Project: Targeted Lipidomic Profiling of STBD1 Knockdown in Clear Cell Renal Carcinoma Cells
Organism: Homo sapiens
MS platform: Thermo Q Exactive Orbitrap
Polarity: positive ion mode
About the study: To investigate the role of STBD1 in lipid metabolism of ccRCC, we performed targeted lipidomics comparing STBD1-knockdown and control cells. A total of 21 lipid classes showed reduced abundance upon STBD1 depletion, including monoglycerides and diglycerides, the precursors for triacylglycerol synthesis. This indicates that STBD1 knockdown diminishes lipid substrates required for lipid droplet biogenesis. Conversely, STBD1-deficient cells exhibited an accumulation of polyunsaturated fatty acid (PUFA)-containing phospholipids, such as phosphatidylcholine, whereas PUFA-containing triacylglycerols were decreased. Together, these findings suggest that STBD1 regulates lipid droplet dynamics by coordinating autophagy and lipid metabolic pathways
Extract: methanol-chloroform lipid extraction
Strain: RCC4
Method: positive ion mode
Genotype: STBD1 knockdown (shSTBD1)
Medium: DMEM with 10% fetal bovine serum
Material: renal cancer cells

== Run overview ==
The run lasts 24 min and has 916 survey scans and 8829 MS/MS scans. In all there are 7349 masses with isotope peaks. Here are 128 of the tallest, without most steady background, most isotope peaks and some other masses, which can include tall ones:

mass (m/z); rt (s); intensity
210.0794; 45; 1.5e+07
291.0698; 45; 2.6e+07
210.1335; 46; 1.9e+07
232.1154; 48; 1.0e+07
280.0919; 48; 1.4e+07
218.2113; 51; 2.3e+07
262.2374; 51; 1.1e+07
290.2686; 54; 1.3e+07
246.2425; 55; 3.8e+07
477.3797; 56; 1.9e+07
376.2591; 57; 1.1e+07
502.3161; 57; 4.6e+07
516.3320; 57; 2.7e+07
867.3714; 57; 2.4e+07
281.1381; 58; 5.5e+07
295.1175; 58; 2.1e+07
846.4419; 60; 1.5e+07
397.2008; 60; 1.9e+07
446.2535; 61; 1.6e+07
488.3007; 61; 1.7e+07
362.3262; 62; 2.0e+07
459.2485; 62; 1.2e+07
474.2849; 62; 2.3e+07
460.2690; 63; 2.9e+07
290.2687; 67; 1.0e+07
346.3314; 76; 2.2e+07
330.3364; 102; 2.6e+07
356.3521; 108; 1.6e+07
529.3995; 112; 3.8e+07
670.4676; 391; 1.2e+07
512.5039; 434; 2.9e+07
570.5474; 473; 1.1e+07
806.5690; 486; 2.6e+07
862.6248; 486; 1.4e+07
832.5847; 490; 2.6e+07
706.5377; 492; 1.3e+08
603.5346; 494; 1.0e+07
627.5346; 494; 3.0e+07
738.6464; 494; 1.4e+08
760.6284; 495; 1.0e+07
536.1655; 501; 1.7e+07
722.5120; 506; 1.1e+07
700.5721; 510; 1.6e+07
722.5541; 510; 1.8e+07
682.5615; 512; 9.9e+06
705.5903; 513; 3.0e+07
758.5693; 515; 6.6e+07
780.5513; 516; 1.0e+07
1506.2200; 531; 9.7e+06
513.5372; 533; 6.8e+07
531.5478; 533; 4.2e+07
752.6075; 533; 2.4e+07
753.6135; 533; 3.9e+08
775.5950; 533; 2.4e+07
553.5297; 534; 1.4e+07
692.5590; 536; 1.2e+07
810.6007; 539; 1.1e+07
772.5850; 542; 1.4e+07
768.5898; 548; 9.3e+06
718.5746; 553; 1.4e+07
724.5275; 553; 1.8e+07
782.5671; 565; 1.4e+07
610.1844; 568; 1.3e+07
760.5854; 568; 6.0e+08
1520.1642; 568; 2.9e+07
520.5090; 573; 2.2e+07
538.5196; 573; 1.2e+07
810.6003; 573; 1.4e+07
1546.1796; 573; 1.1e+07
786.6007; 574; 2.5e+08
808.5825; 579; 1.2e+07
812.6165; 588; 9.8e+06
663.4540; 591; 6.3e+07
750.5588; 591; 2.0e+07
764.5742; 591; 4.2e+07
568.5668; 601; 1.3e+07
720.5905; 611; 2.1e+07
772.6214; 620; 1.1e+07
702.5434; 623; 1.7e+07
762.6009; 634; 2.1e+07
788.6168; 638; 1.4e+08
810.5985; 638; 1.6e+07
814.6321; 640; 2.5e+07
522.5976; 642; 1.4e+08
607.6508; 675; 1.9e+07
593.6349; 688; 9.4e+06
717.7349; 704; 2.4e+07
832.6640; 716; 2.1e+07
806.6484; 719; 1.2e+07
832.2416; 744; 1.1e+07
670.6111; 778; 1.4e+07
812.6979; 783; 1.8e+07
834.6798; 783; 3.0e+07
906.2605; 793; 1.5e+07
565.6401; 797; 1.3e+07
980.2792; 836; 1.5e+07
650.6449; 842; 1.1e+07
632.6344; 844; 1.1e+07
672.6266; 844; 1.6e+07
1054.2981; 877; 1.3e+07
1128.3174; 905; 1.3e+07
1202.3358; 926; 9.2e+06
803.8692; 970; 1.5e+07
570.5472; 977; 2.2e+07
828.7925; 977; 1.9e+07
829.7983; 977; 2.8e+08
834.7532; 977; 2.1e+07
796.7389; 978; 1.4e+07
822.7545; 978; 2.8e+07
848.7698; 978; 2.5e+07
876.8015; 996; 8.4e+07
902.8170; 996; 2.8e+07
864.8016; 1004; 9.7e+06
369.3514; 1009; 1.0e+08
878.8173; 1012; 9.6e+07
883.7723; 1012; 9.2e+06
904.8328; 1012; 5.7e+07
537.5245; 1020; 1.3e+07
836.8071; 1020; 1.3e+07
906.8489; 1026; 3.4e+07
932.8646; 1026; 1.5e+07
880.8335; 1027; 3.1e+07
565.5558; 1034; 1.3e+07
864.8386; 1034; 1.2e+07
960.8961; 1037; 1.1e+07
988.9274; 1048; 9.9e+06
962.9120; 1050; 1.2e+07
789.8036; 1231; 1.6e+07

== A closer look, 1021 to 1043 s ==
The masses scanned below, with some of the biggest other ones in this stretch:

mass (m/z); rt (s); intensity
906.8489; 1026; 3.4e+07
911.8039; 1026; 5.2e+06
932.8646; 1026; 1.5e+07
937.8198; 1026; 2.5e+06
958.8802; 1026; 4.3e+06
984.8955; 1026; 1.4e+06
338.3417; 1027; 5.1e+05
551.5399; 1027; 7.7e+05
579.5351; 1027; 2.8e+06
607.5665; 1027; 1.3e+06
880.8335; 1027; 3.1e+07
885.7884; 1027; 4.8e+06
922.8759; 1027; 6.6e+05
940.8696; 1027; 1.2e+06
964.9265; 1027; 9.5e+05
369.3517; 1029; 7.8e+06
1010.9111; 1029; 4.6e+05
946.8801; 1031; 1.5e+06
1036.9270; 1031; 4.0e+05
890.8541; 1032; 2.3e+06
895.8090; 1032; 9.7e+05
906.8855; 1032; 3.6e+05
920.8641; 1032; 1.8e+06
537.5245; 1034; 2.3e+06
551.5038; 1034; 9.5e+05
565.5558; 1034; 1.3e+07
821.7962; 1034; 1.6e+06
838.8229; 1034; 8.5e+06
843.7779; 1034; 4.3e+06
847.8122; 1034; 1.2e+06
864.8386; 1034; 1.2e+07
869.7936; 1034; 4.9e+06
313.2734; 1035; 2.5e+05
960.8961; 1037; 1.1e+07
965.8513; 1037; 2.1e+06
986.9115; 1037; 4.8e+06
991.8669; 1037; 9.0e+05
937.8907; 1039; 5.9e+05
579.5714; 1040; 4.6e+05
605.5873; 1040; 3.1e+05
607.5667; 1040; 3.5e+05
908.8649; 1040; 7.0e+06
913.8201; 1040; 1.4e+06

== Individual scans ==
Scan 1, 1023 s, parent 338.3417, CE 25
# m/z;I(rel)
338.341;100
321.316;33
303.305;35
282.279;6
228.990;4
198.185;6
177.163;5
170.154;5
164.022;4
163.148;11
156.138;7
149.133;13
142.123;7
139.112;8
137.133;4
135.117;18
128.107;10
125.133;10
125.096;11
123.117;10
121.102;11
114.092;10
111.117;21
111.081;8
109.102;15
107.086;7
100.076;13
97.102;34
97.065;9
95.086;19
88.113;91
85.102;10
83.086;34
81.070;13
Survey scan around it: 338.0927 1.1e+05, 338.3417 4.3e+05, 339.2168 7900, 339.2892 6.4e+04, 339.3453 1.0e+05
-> C22H44NO+; most likely C22H43NO as [M+H]+. No structure assigned. Likely class: Fatty Acyls.
Peaks: 81.070: C6H9+; 83.086: C6H11+; 85.102: C6H13+; 88.113: C5H14N+; 95.086: C7H11+; 97.065: C6H9O+; 97.102: C7H13+; 100.076: C5H10NO+; 107.086: C8H11+; 109.102: C8H13+; 111.081: C7H11O+; 111.117: C8H15+; 114.092: C6H12NO+; 121.102: C9H13+; 123.117: C9H15+; 125.096: C8H13O+; 125.133: C9H17+; 128.107: C7H14NO+; 135.117: C10H15+; 137.133: C10H17+; 139.112: C9H15O+; 142.123: C8H16NO+; 149.133: C11H17+; 156.138: C9H18NO+; 163.148: C12H19+; 170.154: C10H20NO+; 303.305: C22H39+; 338.341: precursor

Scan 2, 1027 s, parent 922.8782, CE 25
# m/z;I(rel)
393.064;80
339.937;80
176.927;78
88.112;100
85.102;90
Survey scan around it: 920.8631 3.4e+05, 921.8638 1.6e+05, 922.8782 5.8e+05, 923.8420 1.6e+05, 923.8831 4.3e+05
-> Best ion formula, uncertain: C58H116NO6+. A better scan would help confirm this.

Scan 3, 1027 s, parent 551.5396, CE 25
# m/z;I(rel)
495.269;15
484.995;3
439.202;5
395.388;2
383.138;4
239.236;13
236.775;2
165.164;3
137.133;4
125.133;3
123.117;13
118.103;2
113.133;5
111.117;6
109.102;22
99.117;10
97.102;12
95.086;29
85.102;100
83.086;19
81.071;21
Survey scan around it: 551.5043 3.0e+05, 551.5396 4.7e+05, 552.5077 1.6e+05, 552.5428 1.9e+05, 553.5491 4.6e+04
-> Composition C36H71O3+; not identified further.
Peaks: 81.071: C6H9+; 83.086: C6H11+; 85.102: C6H13+; 95.086: C7H11+; 97.102: C7H13+; 99.117: C7H15+; 109.102: C8H13+; 111.117: C8H15+; 113.133: C8H17+; 123.117: C9H15+; 137.133: C10H17+

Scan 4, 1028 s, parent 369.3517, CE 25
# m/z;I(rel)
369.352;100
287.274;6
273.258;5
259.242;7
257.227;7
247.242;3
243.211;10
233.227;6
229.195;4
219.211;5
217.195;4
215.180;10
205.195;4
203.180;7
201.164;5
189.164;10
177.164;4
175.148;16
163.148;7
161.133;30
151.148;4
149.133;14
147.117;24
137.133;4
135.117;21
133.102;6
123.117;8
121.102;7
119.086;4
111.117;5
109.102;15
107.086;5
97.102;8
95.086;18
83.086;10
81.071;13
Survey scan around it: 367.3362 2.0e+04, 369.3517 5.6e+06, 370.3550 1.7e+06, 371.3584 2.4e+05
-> Composition C27H45+; not identified further. Likely class: Steroids and steroid derivatives. Possibly formed in the source.
Peaks: 81.071: C6H9+; 83.086: C6H11+; 95.086: C7H11+; 97.102: C7H13+; 107.086: C8H11+; 109.102: C8H13+; 111.117: C8H15+; 119.086: C9H11+; 121.102: C9H13+; 123.117: C9H15+; 133.102: C10H13+; 135.117: C10H15+; 137.133: C10H17+; 147.117: C11H15+; 149.133: C11H17+; 151.148: C11H19+; 161.133: C12H17+; 163.148: C12H19+; 175.148: C13H19+; 177.164: C13H21+; 189.164: C14H21+; 201.164: C15H21+; 203.180: C15H23+; 205.195: C15H25+; 215.180: C16H23+; 217.195: C16H25+; 219.211: C16H27+; 233.227: C17H29+; 257.227: C19H29+; 259.242: C19H31+; 273.258: C20H33+; 369.352: precursor

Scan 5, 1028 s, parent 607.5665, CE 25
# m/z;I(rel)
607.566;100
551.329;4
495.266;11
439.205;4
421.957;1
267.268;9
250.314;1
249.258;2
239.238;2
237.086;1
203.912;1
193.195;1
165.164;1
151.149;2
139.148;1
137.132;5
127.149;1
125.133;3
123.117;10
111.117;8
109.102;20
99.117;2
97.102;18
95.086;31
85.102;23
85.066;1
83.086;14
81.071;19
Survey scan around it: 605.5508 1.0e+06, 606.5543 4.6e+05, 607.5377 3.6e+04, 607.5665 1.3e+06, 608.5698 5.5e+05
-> Composition C39H75O4+; not identified further. Likely class: Glycerolipids.
Peaks: 81.071: C6H9+; 83.086: C6H11+; 85.102: C6H13+; 95.086: C7H11+; 97.102: C7H13+; 99.117: C7H15+; 109.102: C8H13+; 111.117: C8H15+; 123.117: C9H15+; 125.133: C9H17+; 137.132: C10H17+; 151.149: C11H19+; 239.238: C16H31O+; 607.566: precursor

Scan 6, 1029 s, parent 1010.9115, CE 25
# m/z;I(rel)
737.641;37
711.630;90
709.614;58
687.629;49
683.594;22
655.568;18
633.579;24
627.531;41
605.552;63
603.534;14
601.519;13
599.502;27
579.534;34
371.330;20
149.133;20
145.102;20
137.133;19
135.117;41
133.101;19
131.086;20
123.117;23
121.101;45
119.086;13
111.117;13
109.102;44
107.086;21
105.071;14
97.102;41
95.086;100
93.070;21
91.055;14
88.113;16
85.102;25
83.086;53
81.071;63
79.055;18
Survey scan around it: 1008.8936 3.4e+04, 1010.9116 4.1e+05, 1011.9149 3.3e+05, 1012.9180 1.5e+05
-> Composition C65H120NO6+; not identified further. Likely class: Glycerolipids.
Peaks: 79.055: C6H7+; 81.071: C6H9+; 83.086: C6H11+; 85.102: C6H13+; 91.055: C7H7+; 93.070: C7H9+; 95.086: C7H11+; 97.102: C7H13+; 105.071: C8H9+; 107.086: C8H11+; 109.102: C8H13+; 111.117: C8H15+; 119.086: C9H11+; 121.101: C9H13+; 123.117: C9H15+; 131.086: C10H11+; 133.101: C10H13+; 135.117: C10H15+; 137.133: C10H17+; 145.102: C11H13+; 149.133: C11H17+; 605.552: C39H73O4+; 655.568: C43H75O4+

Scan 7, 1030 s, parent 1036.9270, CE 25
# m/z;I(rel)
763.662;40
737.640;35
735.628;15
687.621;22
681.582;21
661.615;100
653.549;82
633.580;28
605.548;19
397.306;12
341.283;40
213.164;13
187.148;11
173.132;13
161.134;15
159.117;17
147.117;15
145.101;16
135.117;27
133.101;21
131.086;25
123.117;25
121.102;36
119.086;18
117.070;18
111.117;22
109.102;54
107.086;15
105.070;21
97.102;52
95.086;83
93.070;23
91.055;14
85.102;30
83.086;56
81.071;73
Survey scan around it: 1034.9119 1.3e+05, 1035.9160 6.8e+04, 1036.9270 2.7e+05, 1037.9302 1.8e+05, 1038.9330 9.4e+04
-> Composition C67H122NO6+; not identified further.
Peaks: 81.071: C6H9+; 83.086: C6H11+; 85.102: C6H13+; 91.055: C7H7+; 93.070: C7H9+; 95.086: C7H11+; 97.102: C7H13+; 105.070: C8H9+; 107.086: C8H11+; 109.102: C8H13+; 111.117: C8H15+; 117.070: C9H9+; 119.086: C9H11+; 121.102: C9H13+; 123.117: C9H15+; 131.086: C10H11+; 133.101: C10H13+; 135.117: C10H15+; 145.101: C11H13+; 147.117: C11H15+; 159.117: C12H15+; 161.134: C12H17+; 173.132: C13H17+; 187.148: C14H19+; 213.164: C16H21+; 661.615: C43H81O4+; 687.621: C44H81NO4+•; 763.662: C51H87O4+

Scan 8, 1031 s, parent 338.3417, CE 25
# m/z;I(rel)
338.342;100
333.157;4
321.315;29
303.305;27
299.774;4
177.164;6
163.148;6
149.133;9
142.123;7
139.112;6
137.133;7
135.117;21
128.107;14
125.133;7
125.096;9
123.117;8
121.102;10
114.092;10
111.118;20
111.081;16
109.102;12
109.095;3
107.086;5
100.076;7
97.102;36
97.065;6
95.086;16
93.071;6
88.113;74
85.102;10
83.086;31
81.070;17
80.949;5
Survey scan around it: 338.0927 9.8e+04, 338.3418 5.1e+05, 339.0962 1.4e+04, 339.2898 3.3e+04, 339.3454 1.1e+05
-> C22H44NO+; most likely C22H43NO as [M+H]+. No structure assigned. Likely class: Fatty Acyls.
Peaks: 81.070: C6H9+; 83.086: C6H11+; 85.102: C6H13+; 88.113: C5H14N+; 93.071: C7H9+; 95.086: C7H11+; 97.065: C6H9O+; 97.102: C7H13+; 100.076: C5H10NO+; 107.086: C8H11+; 109.102: C8H13+; 111.081: C7H11O+; 111.118: C8H15+; 114.092: C6H12NO+; 121.102: C9H13+; 123.117: C9H15+; 125.096: C8H13O+; 125.133: C9H17+; 128.107: C7H14NO+; 135.117: C10H15+; 137.133: C10H17+; 139.112: C9H15O+; 142.123: C8H16NO+; 149.133: C11H17+; 163.148: C12H19+; 177.164: C13H21+; 338.342: precursor

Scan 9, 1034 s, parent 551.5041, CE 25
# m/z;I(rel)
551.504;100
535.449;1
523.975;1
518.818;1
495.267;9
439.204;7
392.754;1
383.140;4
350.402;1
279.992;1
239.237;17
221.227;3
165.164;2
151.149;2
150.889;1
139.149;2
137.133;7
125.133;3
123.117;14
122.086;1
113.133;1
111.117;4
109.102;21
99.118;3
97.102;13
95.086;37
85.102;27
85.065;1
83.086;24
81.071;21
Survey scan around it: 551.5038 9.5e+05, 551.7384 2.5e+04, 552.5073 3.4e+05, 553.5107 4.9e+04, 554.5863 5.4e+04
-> Composition C35H67O4+; not identified further. Likely class: Glycerolipids.
Peaks: 81.071: C6H9+; 83.086: C6H11+; 85.102: C6H13+; 95.086: C7H11+; 97.102: C7H13+; 99.118: C7H15+; 109.102: C8H13+; 111.117: C8H15+; 123.117: C9H15+; 125.133: C9H17+; 137.133: C10H17+; 139.149: C10H19+; 151.149: C11H19+; 165.164: C12H21+; 221.227: C16H29+; 551.504: precursor

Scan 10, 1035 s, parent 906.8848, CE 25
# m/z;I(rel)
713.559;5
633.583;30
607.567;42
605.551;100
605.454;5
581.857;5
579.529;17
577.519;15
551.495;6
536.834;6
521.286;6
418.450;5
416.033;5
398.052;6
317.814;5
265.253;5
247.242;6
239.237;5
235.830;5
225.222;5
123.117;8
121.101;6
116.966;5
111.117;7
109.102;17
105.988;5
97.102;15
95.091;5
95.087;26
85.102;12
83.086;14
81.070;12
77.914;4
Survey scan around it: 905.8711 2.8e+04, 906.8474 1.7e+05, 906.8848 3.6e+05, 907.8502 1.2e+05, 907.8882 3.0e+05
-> By mass alone: 123.117 C9H15+, 111.117 C8H15+, 109.102 C8H13+, 97.102 C7H13+, 85.102 C6H13+, 83.086 C6H11+, 81.070 C6H9+.

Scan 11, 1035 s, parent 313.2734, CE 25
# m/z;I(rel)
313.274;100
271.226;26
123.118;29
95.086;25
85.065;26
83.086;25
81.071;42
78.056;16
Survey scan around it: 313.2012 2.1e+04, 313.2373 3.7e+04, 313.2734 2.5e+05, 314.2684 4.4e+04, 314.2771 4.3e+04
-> Composition C19H37O3+; not identified further. A better scan would help confirm this.
Peaks: 81.071: C6H9+; 83.086: C6H11+; 85.065: C5H9O+; 95.086: C7H11+; 123.118: C9H15+; 313.274: precursor

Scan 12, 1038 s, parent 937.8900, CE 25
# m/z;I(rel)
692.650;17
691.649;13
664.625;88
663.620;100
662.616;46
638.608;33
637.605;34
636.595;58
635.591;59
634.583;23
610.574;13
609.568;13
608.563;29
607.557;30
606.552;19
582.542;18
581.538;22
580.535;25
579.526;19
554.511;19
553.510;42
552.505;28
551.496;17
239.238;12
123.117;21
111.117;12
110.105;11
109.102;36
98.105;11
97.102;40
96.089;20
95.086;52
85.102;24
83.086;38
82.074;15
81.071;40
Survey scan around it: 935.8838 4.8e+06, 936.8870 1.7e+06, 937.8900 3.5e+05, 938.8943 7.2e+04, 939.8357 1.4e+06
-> Composition C58H117N2O6+; not identified further. Another ion of the same compound would help confirm this.
Peaks: 81.071: C6H9+; 83.086: C6H11+; 85.102: C6H13+; 95.086: C7H11+; 97.102: C7H13+; 109.102: C8H13+; 111.117: C8H15+; 123.117: C9H15+; 239.238: C16H31O+; 608.563: C38H74NO4+; 636.595: C40H78NO4+; 664.625: C42H82NO4+

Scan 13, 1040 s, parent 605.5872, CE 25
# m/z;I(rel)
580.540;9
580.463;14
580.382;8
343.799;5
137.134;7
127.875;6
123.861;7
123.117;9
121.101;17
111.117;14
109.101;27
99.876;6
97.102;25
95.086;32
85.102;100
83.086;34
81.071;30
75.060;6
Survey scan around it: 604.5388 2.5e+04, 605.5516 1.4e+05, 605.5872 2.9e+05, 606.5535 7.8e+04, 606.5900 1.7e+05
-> The ion is best explained as C40H77O3+.
Peaks: 81.071: C6H9+; 83.086: C6H11+; 85.102: C6H13+; 95.086: C7H11+; 97.102: C7H13+; 109.101: C8H13+; 111.117: C8H15+; 121.101: C9H13+; 123.117: C9H15+; 137.134: C10H17+

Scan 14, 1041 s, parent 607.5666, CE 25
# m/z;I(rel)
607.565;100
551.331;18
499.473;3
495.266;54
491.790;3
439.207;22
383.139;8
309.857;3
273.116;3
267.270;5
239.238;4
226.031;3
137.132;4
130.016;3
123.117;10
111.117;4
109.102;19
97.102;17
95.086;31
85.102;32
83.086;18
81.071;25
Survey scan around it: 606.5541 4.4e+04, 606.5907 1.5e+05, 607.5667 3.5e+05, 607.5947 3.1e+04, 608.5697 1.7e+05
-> By mass alone: 123.117 C9H15+, 109.102 C8H13+, 97.102 C7H13+, 95.086 C7H11+, 85.102 C6H13+, 83.086 C6H11+, 81.071 C6H9+.

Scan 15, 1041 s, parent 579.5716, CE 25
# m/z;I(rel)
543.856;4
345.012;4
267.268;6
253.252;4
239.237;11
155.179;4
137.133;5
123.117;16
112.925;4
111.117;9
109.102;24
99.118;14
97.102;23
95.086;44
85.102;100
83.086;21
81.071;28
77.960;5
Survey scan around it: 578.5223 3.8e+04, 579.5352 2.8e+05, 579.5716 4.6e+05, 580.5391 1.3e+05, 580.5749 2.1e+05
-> Precursor ion composition C38H75O3+; no structure assigned.
Peaks: 81.071: C6H9+; 83.086: C6H11+; 85.102: C6H13+; 95.086: C7H11+; 97.102: C7H13+; 99.118: C7H15+; 109.102: C8H13+; 111.117: C8H15+; 123.117: C9H15+; 137.133: C10H17+

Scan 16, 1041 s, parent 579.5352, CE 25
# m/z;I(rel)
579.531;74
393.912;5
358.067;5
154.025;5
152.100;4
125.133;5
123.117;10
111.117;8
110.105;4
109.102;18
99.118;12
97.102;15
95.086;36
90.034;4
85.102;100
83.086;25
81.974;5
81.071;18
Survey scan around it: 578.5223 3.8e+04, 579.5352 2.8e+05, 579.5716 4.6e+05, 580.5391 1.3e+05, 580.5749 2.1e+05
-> Tentative formulas, best first: C37H71O4+, score 0.94. The first would be C37H70O4 as [M+H]+. Under C37H71O4+: peaks explained: 125.133 C9H17+, 123.117 C9H15+, 111.117 C8H15+, 109.102 C8H13+, 99.118 C7H15+, 97.102 C7H13+, 95.086 C7H11+, 85.102 C6H13+, 83.086 C6H11+, 81.071 C6H9+. The spectrum may be mixed.

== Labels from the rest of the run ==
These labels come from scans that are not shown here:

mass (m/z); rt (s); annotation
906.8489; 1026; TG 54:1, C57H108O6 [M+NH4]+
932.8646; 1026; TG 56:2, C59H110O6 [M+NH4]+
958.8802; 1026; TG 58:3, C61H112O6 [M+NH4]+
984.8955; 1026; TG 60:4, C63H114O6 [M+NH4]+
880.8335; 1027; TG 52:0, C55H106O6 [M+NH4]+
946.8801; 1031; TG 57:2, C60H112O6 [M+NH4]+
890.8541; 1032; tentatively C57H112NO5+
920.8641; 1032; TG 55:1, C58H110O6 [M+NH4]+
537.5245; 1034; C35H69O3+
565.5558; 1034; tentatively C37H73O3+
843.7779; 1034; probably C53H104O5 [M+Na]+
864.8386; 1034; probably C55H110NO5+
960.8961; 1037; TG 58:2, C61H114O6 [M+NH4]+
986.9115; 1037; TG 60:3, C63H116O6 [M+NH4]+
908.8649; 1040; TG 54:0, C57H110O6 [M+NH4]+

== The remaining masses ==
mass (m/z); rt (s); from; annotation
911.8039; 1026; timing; probably [M+Na]+ of the molecule that gives 906.8489 (TG 54:1)
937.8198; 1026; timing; probably [M+Na]+ of the molecule that gives 932.8646 (TG 56:2)
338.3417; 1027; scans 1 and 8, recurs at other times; probably C22H43NO [M+H]+ (perhaps background, or a peak's tail)
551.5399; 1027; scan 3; C36H71O3+
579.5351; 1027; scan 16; unassigned
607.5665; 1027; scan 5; C39H75O4+
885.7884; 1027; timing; probably [M+Na]+ of the molecule that gives 880.8335 (TG 52:0)
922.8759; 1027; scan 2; tentatively C58H116NO6+
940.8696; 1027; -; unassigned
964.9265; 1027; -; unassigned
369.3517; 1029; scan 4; C27H45+
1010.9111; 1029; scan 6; C65H120NO6+
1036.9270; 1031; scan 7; C67H122NO6+
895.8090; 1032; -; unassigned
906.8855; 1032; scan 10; unassigned
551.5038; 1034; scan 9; C35H67O4+
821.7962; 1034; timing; probably [M+H]+ of the molecule that gives 843.7779 (C53H104O5)
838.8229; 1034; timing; probably [M+NH4]+ of the molecule that gives 843.7779 (C53H104O5)
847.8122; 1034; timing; probably [M+H]+ of the molecule that gives 864.8386 (C55H106O5)
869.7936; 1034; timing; probably [M+Na]+ of the molecule that gives 864.8386 (C55H106O5)
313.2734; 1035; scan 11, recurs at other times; probably C19H37O3+ (perhaps background, or a peak's tail)
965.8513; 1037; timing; probably [M+Na]+ of the molecule that gives 960.8961 (TG 58:2)
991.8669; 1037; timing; probably [M+Na]+ of the molecule that gives 986.9115 (TG 60:3)
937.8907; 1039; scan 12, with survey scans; probably an isotope peak of 934.8805, and not the ion that its scan alone suggests
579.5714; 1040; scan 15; C38H75O3+
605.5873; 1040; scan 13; C40H77O3+
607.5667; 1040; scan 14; unassigned
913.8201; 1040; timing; probably [M+Na]+ of the molecule that gives 908.8649 (TG 54:0)

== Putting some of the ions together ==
- At 1026 s, 2 masses probably come from one molecule, TG 54:1 (C57H108O6): 906.8489 [M+NH4]+ and 911.8039 [M+Na]+.
- At 1026 s, 2 masses probably come from one molecule, TG 56:2 (C59H110O6): 932.8646 [M+NH4]+ and 937.8198 [M+Na]+.
- At 1027 s, 2 masses probably come from one molecule, TG 52:0 (C55H106O6): 880.8335 [M+NH4]+ and 885.7884 [M+Na]+.
- At 1034 s, 3 masses probably come from one molecule, C53H104O5: 843.7779 [M+Na]+, 821.7962 [M+H]+ and 838.8229 [M+NH4]+.
- At 1034 s, 3 masses probably come from one molecule, C55H106O5: 864.8386 [M+NH4]+, 847.8122 [M+H]+ and 869.7936 [M+Na]+.
- At 1037 s, 2 masses probably come from one molecule, TG 58:2 (C61H114O6): 960.8961 [M+NH4]+ and 965.8513 [M+Na]+.
- At 1037 s, 2 masses probably come from one molecule, TG 60:3 (C63H116O6): 986.9115 [M+NH4]+ and 991.8669 [M+Na]+.
- At 1040 s, 2 masses probably come from one molecule, TG 54:0 (C57H110O6): 908.8649 [M+NH4]+ and 913.8201 [M+Na]+.